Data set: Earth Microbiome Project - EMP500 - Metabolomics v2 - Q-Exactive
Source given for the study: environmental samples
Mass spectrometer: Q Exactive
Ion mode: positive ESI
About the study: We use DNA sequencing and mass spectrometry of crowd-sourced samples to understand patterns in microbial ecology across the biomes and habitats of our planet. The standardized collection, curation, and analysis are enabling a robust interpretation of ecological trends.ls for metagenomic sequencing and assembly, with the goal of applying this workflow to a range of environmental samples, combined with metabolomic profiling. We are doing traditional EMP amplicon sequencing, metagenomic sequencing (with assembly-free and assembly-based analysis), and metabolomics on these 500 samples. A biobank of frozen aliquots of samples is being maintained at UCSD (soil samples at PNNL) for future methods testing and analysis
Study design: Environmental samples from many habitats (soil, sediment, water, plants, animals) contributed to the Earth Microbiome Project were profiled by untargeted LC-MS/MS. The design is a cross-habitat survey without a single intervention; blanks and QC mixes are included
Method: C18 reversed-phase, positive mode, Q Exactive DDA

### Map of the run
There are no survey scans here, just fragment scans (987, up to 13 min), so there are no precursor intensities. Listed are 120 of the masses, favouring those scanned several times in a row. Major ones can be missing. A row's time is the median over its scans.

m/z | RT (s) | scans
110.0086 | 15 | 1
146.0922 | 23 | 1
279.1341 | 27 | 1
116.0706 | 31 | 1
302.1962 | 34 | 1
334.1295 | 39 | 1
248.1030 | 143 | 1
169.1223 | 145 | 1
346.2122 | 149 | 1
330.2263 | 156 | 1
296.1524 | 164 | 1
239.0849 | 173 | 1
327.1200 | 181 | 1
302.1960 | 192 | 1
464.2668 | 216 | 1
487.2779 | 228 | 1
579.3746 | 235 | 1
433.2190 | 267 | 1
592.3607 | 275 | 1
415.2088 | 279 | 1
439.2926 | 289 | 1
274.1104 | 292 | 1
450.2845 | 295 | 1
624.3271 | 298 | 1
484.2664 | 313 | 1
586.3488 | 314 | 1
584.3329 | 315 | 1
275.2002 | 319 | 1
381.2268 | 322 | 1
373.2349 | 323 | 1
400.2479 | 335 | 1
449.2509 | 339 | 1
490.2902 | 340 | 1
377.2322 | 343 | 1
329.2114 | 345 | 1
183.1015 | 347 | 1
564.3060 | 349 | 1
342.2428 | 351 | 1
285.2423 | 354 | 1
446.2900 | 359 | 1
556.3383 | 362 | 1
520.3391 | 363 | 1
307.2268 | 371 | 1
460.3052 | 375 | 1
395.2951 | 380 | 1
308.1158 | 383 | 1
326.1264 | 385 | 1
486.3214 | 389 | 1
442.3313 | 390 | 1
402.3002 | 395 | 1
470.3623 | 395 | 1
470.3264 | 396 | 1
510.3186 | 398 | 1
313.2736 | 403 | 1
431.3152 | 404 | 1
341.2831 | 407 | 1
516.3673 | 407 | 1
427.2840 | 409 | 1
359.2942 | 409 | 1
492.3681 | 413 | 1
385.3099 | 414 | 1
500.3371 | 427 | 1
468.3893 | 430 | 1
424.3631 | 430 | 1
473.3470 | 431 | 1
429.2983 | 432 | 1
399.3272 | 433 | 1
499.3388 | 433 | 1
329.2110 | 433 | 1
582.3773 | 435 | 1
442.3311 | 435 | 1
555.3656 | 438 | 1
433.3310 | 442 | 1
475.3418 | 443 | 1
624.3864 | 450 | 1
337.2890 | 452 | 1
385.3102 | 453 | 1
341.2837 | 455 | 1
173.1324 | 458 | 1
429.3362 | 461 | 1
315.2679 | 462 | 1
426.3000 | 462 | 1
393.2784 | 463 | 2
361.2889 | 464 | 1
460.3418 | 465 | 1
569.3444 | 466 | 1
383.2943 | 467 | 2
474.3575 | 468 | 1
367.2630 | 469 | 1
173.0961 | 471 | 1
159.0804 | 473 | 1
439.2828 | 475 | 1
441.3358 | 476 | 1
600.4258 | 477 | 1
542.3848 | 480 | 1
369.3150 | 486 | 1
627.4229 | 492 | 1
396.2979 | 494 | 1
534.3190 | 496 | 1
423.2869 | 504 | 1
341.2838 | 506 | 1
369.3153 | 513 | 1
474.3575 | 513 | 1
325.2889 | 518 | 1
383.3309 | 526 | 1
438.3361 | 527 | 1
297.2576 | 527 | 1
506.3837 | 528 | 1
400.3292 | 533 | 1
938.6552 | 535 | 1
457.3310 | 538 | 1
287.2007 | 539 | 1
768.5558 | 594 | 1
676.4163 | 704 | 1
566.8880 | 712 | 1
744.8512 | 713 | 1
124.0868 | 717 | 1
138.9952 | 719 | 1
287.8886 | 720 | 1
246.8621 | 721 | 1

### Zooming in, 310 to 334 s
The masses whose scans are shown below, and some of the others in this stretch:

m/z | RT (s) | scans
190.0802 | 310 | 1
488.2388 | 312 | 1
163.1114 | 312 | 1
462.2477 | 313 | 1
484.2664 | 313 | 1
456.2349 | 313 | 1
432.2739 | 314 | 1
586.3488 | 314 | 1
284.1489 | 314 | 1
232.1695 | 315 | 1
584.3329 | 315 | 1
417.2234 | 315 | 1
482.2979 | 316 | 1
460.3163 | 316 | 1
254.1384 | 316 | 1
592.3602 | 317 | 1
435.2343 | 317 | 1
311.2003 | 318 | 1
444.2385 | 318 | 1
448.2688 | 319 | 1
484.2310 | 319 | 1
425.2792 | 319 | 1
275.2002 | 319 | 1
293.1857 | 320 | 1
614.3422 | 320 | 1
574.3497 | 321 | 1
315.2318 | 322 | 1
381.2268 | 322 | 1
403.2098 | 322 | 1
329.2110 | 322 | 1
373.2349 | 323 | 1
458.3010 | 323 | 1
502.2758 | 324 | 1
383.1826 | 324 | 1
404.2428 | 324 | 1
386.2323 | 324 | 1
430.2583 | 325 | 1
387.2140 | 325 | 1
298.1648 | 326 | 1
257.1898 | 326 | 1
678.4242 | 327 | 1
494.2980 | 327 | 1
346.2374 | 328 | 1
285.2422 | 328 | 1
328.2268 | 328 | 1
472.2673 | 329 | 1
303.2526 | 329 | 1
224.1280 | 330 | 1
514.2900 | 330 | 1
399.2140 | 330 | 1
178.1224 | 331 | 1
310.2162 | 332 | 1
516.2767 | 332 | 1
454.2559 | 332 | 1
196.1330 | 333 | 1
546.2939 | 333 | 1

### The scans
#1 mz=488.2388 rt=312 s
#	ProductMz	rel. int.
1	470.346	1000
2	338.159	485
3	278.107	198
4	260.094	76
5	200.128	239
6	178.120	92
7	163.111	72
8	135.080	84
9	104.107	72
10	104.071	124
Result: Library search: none. Formula: undetermined. Small ions: 104.107 C5H14NO+, 104.071 C4H10NO2+.

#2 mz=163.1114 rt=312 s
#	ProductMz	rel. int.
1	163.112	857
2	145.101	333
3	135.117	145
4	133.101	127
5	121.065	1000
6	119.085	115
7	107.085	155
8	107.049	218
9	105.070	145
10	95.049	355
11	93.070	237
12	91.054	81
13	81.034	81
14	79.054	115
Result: Composition C11H15O+; not identified further.
Peak assignments: m/z 79.054 C6H7+; m/z 81.034 C5H5O+; m/z 91.054 C7H7+; m/z 93.070 C7H9+; m/z 95.049 C6H7O+; m/z 105.070 C8H9+; m/z 107.049 C7H7O+; m/z 107.085 C8H11+; m/z 119.085 C9H11+; m/z 121.065 C8H9O+; m/z 145.101 C11H13+; m/z 163.112 precursor

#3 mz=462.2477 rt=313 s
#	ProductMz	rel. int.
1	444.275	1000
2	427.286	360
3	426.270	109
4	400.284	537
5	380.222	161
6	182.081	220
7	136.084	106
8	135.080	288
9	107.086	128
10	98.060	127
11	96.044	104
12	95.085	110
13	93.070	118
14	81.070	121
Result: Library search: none. Formula: undetermined. Precursor loses HCl to 426.270. Small ions: 135.080 C9H11O+, 107.086 C8H11+, 98.060 C5H8NO+, 96.044 C5H6NO+, 95.085 C7H11+, 93.070 C7H9+, 81.070 C6H9+.

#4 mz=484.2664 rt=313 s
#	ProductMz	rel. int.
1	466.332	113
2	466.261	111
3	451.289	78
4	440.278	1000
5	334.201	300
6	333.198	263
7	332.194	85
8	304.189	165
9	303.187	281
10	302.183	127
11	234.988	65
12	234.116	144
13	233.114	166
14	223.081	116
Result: C26H39NNaO6+; most likely C26H39NO6 as [M+Na]+. No structure assigned. This ion alone may not settle the call.
Peak assignments: m/z 233.114 C12H18NaO3+; m/z 304.189 C16H27NNaO3+; m/z 334.201 C19H28NO4+; m/z 440.278 C25H39NNaO4+

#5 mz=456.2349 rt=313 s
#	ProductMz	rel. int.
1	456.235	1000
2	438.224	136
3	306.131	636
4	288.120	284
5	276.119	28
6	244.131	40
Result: Tentative composition C24H35NNaO6+. This scan alone may not settle the call.
Peak assignments: m/z 244.131 C13H19NNaO2+; m/z 288.120 C14H19NNaO4+; m/z 306.131 C14H21NNaO5+; m/z 438.224 C24H33NNaO5+; m/z 456.235 precursor

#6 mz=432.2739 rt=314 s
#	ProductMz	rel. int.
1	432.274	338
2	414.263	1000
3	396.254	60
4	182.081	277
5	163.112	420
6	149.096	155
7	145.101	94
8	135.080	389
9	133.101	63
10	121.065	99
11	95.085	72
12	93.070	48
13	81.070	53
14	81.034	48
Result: C25H38NO5+; most likely C25H37NO5 as [M+H]+. No structure assigned.
Peak assignments: m/z 81.034 C5H5O+; m/z 81.070 C6H9+; m/z 93.070 C7H9+; m/z 95.085 C7H11+; m/z 121.065 C8H9O+; m/z 135.080 C9H11O+; m/z 145.101 C11H13+; m/z 149.096 C10H13O+; m/z 163.112 C11H15O+; m/z 182.081 C9H12NO3+; m/z 396.254 C25H34NO3+; m/z 414.263 C25H36NO4+; m/z 432.274 precursor

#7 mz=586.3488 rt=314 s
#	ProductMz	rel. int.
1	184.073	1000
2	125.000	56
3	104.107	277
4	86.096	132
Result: [M+H]+ of PC 22:4, C30H52NO8P.
Peak assignments: m/z 86.096 C5H12N+; m/z 104.107 C5H14NO+; m/z 125.000 C2H6O4P+; m/z 184.073 C5H15NO4P+

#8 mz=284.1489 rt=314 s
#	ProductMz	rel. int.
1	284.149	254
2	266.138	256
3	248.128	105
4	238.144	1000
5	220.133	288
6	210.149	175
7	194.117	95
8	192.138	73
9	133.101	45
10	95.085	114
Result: C14H22NO5+; most likely C14H21NO5 as [M+H]+. No structure assigned.
Structure candidates for C14H21NO5 [M+H]+, most likely first: CCCCCCC1=C(C)C(=O)N(C(CO)C(=O)O)C1=O, p=0.35; not listed, p=0.65
Peak assignments: m/z 95.085 C7H11+; m/z 192.138 C12H18NO+; m/z 194.117 C11H16NO2+; m/z 210.149 C12H20NO2+; m/z 220.133 C13H18NO2+; m/z 238.144 C13H20NO3+; m/z 248.128 C14H18NO3+; m/z 266.138 C14H20NO4+; m/z 284.149 precursor

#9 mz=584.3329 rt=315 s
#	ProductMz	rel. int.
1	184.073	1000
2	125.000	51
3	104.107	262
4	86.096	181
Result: Tentatively the lipid LPC 22:6;O (C30H50NO8P, [M+H]+).
Peak assignments: m/z 86.096 C5H12N+; m/z 104.107 C5H14NO+; m/z 125.000 C2H6O4P+; m/z 184.073 C5H15NO4P+

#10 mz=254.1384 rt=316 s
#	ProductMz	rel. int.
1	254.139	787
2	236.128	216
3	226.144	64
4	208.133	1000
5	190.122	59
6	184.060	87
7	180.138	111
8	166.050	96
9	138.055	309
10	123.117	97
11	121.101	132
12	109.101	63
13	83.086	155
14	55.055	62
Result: C13H20NO4+; most likely C13H19NO4 as [M+H]+. No structure assigned.
Peak assignments: m/z 55.055 C4H7+; m/z 83.086 C6H11+; m/z 109.101 C8H13+; m/z 138.055 C7H8NO2+; m/z 166.050 C8H8NO3+; m/z 180.138 C11H18NO+; m/z 184.060 C8H10NO4+; m/z 190.122 C12H16NO+; m/z 208.133 C12H18NO2+; m/z 226.144 C12H20NO3+; m/z 236.128 C13H18NO3+; m/z 254.139 precursor

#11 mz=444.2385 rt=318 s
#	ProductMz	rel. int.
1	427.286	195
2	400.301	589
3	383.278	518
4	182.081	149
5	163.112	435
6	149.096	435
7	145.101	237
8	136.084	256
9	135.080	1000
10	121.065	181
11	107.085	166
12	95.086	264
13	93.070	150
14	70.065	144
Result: Composition C25H34NO6+; not identified further. This scan alone may not settle the call.
Peak assignments: m/z 70.065 C4H8N+; m/z 93.070 C7H9+; m/z 95.086 C7H11+; m/z 107.085 C8H11+; m/z 121.065 C8H9O+; m/z 135.080 C9H11O+; m/z 145.101 C11H13+; m/z 149.096 C10H13O+; m/z 163.112 C11H15O+; m/z 182.081 C9H12NO3+

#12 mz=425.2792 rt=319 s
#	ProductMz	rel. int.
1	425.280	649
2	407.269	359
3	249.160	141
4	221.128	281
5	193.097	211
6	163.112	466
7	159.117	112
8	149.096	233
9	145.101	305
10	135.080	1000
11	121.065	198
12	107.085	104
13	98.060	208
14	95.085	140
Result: Composition C26H37N2O3+; not identified further.
Peak assignments: m/z 95.085 C7H11+; m/z 98.060 C5H8NO+; m/z 107.085 C8H11+; m/z 121.065 C8H9O+; m/z 135.080 C9H11O+; m/z 145.101 C11H13+; m/z 149.096 C10H13O+; m/z 159.117 C12H15+; m/z 163.112 C11H15O+; m/z 193.097 C10H13N2O2+; m/z 221.128 C12H17N2O2+; m/z 249.160 C14H21N2O2+; m/z 407.269 C26H35N2O2+; m/z 425.280 precursor

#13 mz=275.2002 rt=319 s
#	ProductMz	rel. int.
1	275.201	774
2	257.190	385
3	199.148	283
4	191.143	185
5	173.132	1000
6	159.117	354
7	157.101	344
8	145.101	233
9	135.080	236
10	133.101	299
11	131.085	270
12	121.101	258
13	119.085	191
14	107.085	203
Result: Composition C18H27O2+; not identified further.
Peak assignments: m/z 107.085 C8H11+; m/z 119.085 C9H11+; m/z 131.085 C10H11+; m/z 135.080 C9H11O+; m/z 145.101 C11H13+; m/z 157.101 C12H13+; m/z 159.117 C12H15+; m/z 173.132 C13H17+; m/z 191.143 C13H19O+; m/z 199.148 C15H19+; m/z 257.190 C18H25O+; m/z 275.201 precursor

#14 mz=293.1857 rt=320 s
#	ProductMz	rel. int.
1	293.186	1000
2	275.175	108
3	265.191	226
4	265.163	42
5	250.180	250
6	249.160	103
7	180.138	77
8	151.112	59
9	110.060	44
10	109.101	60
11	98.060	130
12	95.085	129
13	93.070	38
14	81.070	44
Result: Tentative composition C16H25N2O3+.
Peak assignments: m/z 81.070 C6H9+; m/z 93.070 C7H9+; m/z 95.085 C7H11+; m/z 98.060 C5H8NO+; m/z 109.101 C8H13+; m/z 110.060 C6H8NO+; m/z 151.112 C10H15O+; m/z 180.138 C11H18NO+; m/z 249.160 C14H21N2O2+; m/z 250.180 C15H24NO2+; m/z 265.191 C15H25N2O2+; m/z 275.175 C16H23N2O2+; m/z 293.186 precursor

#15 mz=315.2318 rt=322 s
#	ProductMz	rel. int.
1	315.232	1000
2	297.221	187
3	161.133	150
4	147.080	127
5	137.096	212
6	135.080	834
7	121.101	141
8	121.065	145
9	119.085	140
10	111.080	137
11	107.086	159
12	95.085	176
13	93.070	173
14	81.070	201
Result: C21H31O2+; most likely C21H30O2 as [M+H]+. No structure assigned.
Peak assignments: m/z 81.070 C6H9+; m/z 93.070 C7H9+; m/z 95.085 C7H11+; m/z 107.086 C8H11+; m/z 111.080 C7H11O+; m/z 119.085 C9H11+; m/z 121.065 C8H9O+; m/z 135.080 C9H11O+; m/z 137.096 C9H13O+; m/z 147.080 C10H11O+; m/z 161.133 C12H17+; m/z 297.221 C21H29O+; m/z 315.232 precursor

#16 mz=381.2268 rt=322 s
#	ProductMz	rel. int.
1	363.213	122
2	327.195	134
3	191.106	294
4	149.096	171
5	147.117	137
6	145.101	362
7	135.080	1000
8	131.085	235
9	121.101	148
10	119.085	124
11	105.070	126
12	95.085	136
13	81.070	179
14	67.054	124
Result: Composition C21H33O6+; not identified further.
Peak assignments: m/z 67.054 C5H7+; m/z 81.070 C6H9+; m/z 95.085 C7H11+; m/z 105.070 C8H9+; m/z 119.085 C9H11+; m/z 131.085 C10H11+; m/z 135.080 C9H11O+; m/z 145.101 C11H13+; m/z 147.117 C11H15+; m/z 149.096 C10H13O+; m/z 191.106 C12H15O2+; m/z 327.195 C21H27O3+

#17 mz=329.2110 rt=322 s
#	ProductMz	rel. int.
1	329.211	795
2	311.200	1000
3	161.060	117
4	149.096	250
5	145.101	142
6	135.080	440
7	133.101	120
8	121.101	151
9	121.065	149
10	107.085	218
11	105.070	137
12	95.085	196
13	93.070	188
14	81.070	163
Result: Composition C21H29O3+; not identified further.
Peak assignments: m/z 81.070 C6H9+; m/z 93.070 C7H9+; m/z 95.085 C7H11+; m/z 105.070 C8H9+; m/z 107.085 C8H11+; m/z 121.065 C8H9O+; m/z 135.080 C9H11O+; m/z 145.101 C11H13+; m/z 149.096 C10H13O+; m/z 161.060 C10H9O2+; m/z 311.200 C21H27O2+; m/z 329.211 precursor

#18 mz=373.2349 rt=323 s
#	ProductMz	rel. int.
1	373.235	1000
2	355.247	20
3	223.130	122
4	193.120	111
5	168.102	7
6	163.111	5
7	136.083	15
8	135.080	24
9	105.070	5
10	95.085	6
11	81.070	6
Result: Composition C21H34NaO4+; not identified further.
Peak assignments: m/z 81.070 C6H9+; m/z 95.085 C7H11+; m/z 105.070 C8H9+; m/z 135.080 C9H11O+; m/z 163.111 C11H15O+; m/z 193.120 C10H18NaO2+; m/z 223.130 C11H20NaO3+; m/z 373.235 precursor

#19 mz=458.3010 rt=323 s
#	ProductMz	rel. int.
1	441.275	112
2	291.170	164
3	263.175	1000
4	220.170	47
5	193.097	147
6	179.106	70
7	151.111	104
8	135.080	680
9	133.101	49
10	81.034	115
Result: Composition C26H40N3O4+; not identified further.
Peak assignments: m/z 81.034 C5H5O+; m/z 135.080 C9H11O+; m/z 151.111 C10H15O+; m/z 179.106 C11H15O2+; m/z 193.097 C10H13N2O2+; m/z 220.170 C14H22NO+; m/z 263.175 C15H23N2O2+; m/z 291.170 C16H23N2O3+; m/z 441.275 C26H37N2O4+

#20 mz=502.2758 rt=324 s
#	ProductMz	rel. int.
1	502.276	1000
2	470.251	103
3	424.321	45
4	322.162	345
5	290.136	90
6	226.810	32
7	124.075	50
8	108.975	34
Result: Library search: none. Formula candidates: C23H40N3O9+, score 0.14. Precursor loses CH4O to 470.251. Small ions: 124.075 C7H10NO+.

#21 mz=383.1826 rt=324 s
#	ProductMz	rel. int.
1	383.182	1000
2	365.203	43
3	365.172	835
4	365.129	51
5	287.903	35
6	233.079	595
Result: Tentative composition C21H28NaO5+.
Peak assignments: m/z 233.079 C11H14NaO4+; m/z 365.172 C21H26NaO4+; m/z 383.182 precursor

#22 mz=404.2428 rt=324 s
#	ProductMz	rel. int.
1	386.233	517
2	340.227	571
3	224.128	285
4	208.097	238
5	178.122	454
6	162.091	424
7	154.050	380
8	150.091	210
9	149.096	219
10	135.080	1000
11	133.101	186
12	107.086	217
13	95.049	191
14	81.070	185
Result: C23H34NO5+; most likely C23H33NO5 as [M+H]+. No structure assigned. Likely class: Prenol lipids.
Peak assignments: m/z 81.070 C6H9+; m/z 95.049 C6H7O+; m/z 107.086 C8H11+; m/z 135.080 C9H11O+; m/z 149.096 C10H13O+; m/z 150.091 C9H12NO+; m/z 154.050 C7H8NO3+; m/z 162.091 C10H12NO+; m/z 178.122 C11H16NO+; m/z 208.097 C11H14NO3+; m/z 224.128 C12H18NO3+; m/z 340.227 C22H30NO2+; m/z 386.233 C23H32NO4+

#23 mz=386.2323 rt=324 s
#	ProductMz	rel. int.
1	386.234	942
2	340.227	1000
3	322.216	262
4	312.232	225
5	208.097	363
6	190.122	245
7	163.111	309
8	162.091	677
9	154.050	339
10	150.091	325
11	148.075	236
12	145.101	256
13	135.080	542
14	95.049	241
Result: Appears at about the same time as scan 22, and together they fit one molecule, C23H33NO5, as [M+H]+ there and [M+H-H2O]+ here. That would make the ion C23H32NO4+.
Peak assignments: m/z 95.049 C6H7O+; m/z 135.080 C9H11O+; m/z 145.101 C11H13+; m/z 148.075 C9H10NO+; m/z 150.091 C9H12NO+; m/z 154.050 C7H8NO3+; m/z 162.091 C10H12NO+; m/z 163.111 C11H15O+; m/z 190.122 C12H16NO+; m/z 208.097 C11H14NO3+; m/z 312.232 C21H30NO+; m/z 322.216 C22H28NO+; m/z 340.227 C22H30NO2+; m/z 386.234 precursor

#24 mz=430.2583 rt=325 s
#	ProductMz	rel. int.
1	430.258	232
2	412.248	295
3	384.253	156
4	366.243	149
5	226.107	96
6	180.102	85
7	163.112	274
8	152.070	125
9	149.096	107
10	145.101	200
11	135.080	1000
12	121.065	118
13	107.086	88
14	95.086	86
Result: Composition C25H36NO5+; not identified further.
Peak assignments: m/z 95.086 C7H11+; m/z 107.086 C8H11+; m/z 121.065 C8H9O+; m/z 135.080 C9H11O+; m/z 145.101 C11H13+; m/z 149.096 C10H13O+; m/z 152.070 C8H10NO2+; m/z 163.112 C11H15O+; m/z 180.102 C10H14NO2+; m/z 226.107 C11H16NO4+; m/z 366.243 C24H32NO2+; m/z 384.253 C24H34NO3+; m/z 412.248 C25H34NO4+; m/z 430.258 precursor

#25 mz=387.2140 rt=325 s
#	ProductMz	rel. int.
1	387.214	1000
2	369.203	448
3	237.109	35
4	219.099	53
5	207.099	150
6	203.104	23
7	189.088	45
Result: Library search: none. Formula candidates: C21H32NaO5+, score 0.66. If right, neutral C21H32O5, [M+Na]+. Assuming C21H32NaO5+: fragments: 369.203 C21H30NaO4+, 237.109 C11H18NaO4+, 219.099 C11H16NaO3+, 207.099 C10H16NaO3+, 203.104 C11H16NaO2+, 189.088 C10H14NaO2+. Precursor loses H2O to 369.203.

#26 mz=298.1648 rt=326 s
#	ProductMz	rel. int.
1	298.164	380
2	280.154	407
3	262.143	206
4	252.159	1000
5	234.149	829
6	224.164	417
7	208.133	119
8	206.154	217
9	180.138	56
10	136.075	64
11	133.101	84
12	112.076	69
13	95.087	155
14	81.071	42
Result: C15H24NO5+; most likely C15H23NO5 as [M+H]+. No structure assigned.
Peak assignments: m/z 95.087 C7H11+; m/z 112.076 C6H10NO+; m/z 136.075 C8H10NO+; m/z 180.138 C11H18NO+; m/z 206.154 C13H20NO+; m/z 208.133 C12H18NO2+; m/z 224.164 C13H22NO2+; m/z 234.149 C14H20NO2+; m/z 252.159 C14H22NO3+; m/z 262.143 C15H20NO3+; m/z 280.154 C15H22NO4+; m/z 298.164 precursor

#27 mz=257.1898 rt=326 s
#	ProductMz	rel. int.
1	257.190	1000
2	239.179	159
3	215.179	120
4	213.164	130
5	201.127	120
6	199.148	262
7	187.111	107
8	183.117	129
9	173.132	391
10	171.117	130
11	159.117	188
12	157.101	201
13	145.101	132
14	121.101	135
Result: Composition C18H25O+; not identified further. Likely class: Prenol lipids.
Peak assignments: m/z 145.101 C11H13+; m/z 157.101 C12H13+; m/z 159.117 C12H15+; m/z 171.117 C13H15+; m/z 173.132 C13H17+; m/z 183.117 C14H15+; m/z 187.111 C13H15O+; m/z 199.148 C15H19+; m/z 201.127 C14H17O+; m/z 213.164 C16H21+; m/z 215.179 C16H23+; m/z 239.179 C18H23+; m/z 257.190 precursor

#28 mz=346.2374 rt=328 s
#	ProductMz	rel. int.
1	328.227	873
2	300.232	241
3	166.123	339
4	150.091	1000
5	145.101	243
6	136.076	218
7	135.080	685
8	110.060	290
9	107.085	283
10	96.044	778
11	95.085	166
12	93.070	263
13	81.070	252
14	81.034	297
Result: C21H32NO3+; most likely C21H31NO3 as [M+H]+. No structure assigned.
Peak assignments: m/z 81.034 C5H5O+; m/z 81.070 C6H9+; m/z 93.070 C7H9+; m/z 95.085 C7H11+; m/z 96.044 C5H6NO+; m/z 107.085 C8H11+; m/z 110.060 C6H8NO+; m/z 135.080 C9H11O+; m/z 136.076 C8H10NO+; m/z 145.101 C11H13+; m/z 150.091 C9H12NO+; m/z 166.123 C10H16NO+; m/z 300.232 C20H30NO+; m/z 328.227 C21H30NO2+

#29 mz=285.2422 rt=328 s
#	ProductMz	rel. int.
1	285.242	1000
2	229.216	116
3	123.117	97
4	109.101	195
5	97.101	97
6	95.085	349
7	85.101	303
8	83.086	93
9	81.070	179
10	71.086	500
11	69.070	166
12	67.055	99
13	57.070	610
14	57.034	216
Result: Composition C17H33O3+; not identified further. Likely class: Glycerolipids.
Peak assignments: m/z 57.034 C3H5O+; m/z 57.070 C4H9+; m/z 67.055 C5H7+; m/z 69.070 C5H9+; m/z 71.086 C5H11+; m/z 81.070 C6H9+; m/z 83.086 C6H11+; m/z 85.101 C6H13+; m/z 95.085 C7H11+; m/z 97.101 C7H13+; m/z 109.101 C8H13+; m/z 229.216 C14H29O2+; m/z 285.242 precursor

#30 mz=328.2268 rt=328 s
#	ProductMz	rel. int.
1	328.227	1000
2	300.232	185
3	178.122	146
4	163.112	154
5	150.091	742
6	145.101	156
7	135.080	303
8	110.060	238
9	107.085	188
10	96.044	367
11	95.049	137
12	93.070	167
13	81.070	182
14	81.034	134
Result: Elutes with scan 28, and the two masses fit one molecule, C21H31NO3, as [M+H]+ there and [M+H-H2O]+ here. So this ion is probably C21H30NO2+.
Peak assignments: m/z 81.034 C5H5O+; m/z 81.070 C6H9+; m/z 93.070 C7H9+; m/z 95.049 C6H7O+; m/z 96.044 C5H6NO+; m/z 107.085 C8H11+; m/z 110.060 C6H8NO+; m/z 135.080 C9H11O+; m/z 145.101 C11H13+; m/z 150.091 C9H12NO+; m/z 163.112 C11H15O+; m/z 178.122 C11H16NO+; m/z 300.232 C20H30NO+; m/z 328.227 precursor

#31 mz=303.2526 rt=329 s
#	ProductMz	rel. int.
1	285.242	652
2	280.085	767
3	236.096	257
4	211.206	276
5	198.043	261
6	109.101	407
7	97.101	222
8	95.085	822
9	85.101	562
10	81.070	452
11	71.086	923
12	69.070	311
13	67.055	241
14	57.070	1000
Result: Level 3: C17H34O4 | [M+H]+ | MG 14:0 or isomer.
Peak assignments: m/z 57.070 C4H9+; m/z 67.055 C5H7+; m/z 69.070 C5H9+; m/z 71.086 C5H11+; m/z 81.070 C6H9+; m/z 85.101 C6H13+; m/z 95.085 C7H11+; m/z 97.101 C7H13+; m/z 109.101 C8H13+; m/z 211.206 C14H27O+; m/z 285.242 C17H33O3+

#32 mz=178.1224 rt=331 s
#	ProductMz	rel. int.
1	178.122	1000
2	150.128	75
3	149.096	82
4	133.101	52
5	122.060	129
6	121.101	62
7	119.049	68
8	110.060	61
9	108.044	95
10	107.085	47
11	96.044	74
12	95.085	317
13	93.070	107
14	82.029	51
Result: Composition C11H16NO+; not identified further.
Peak assignments: m/z 82.029 C4H4NO+; m/z 93.070 C7H9+; m/z 95.085 C7H11+; m/z 96.044 C5H6NO+; m/z 107.085 C8H11+; m/z 108.044 C6H6NO+; m/z 110.060 C6H8NO+; m/z 119.049 C8H7O+; m/z 122.060 C7H8NO+; m/z 149.096 C10H13O+; m/z 150.128 C10H16N+; m/z 178.122 precursor

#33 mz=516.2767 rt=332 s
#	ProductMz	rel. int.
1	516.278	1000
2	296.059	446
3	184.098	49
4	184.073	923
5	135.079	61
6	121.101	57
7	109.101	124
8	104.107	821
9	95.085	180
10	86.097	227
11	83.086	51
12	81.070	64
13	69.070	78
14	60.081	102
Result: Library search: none. Formula: undetermined. Small ions: 109.101 C8H13+, 104.107 C5H14NO+, 95.085 C7H11+, 86.097 C5H12N+, 83.086 C6H11+, 81.070 C6H9+, 69.070 C5H9+, 60.081 C3H10N+.

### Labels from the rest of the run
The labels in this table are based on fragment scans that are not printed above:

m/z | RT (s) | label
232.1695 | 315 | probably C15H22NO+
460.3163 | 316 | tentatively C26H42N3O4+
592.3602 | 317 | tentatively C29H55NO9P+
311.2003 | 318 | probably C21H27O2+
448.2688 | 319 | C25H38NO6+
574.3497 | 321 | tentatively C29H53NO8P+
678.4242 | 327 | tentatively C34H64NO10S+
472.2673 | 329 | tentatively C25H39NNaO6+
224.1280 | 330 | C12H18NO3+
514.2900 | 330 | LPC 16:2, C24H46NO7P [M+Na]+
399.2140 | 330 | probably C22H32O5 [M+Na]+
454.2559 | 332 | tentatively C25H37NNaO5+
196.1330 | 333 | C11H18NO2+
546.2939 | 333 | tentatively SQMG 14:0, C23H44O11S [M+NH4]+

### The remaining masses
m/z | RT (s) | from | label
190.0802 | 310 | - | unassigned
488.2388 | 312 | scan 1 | unassigned
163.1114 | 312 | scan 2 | C11H15O+
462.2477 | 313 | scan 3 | unassigned
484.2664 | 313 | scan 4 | probably C26H39NO6 [M+Na]+
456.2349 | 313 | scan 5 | tentatively C24H35NNaO6+
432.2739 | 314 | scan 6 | probably C25H37NO5 [M+H]+
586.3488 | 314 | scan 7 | PC 22:4, C30H52NO8P [M+H]+
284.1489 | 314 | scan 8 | probably C14H21NO5 [M+H]+
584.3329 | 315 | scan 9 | tentatively LPC 22:6;O, C30H50NO8P [M+H]+
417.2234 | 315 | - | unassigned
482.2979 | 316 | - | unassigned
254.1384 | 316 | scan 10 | probably C13H19NO4 [M+H]+
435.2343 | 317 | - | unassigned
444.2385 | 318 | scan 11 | probably C25H34NO6+
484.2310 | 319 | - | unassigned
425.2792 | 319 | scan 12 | C26H37N2O3+
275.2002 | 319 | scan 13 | C18H27O2+
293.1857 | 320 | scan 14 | tentatively C16H25N2O3+
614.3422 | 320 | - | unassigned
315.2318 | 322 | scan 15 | probably C21H30O2 [M+H]+
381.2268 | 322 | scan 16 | C21H33O6+
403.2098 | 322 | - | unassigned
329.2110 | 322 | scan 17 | C21H29O3+
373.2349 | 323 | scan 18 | C21H34NaO4+
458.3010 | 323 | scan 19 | C26H40N3O4+
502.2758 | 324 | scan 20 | unassigned
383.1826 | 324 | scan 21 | tentatively C21H28NaO5+
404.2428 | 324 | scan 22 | probably C23H33NO5 [M+H]+
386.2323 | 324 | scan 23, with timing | probably [M+H-H2O]+ of the molecule that gives 404.2428 (C23H33NO5)
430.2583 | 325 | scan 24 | C25H36NO5+
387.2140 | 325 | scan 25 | unassigned
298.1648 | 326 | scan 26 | probably C15H23NO5 [M+H]+
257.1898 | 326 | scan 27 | C18H25O+
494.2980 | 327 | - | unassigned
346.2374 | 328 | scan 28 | probably C21H31NO3 [M+H]+
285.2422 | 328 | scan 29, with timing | probably [M+H-H2O]+ of the molecule that gives 303.2526 (tentatively MG 14:0 or an isomer)
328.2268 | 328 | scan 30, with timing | probably [M+H-H2O]+ of the molecule that gives 346.2374 (C21H31NO3)
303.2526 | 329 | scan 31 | tentatively MG 14:0 or an isomer, C17H34O4 [M+H]+
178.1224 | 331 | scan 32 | C11H16NO+
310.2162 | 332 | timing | probably [M+H-2H2O]+ of the molecule that gives 346.2374 (C21H31NO3)
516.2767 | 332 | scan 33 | unassigned

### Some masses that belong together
- At 324 s, 2 masses probably come from one molecule, C23H33NO5: 404.2428 [M+H]+ and 386.2323 [M+H-H2O]+.
- At 328 s, 3 masses probably come from one molecule, C21H31NO3: 346.2374 [M+H]+, 328.2268 [M+H-H2O]+ and 310.2162 [M+H-2H2O]+.
- At 329 s, 2 masses probably come from one molecule, tentatively MG 14:0 or an isomer (C17H34O4): 303.2526 [M+H]+ and 285.2422 [M+H-H2O]+.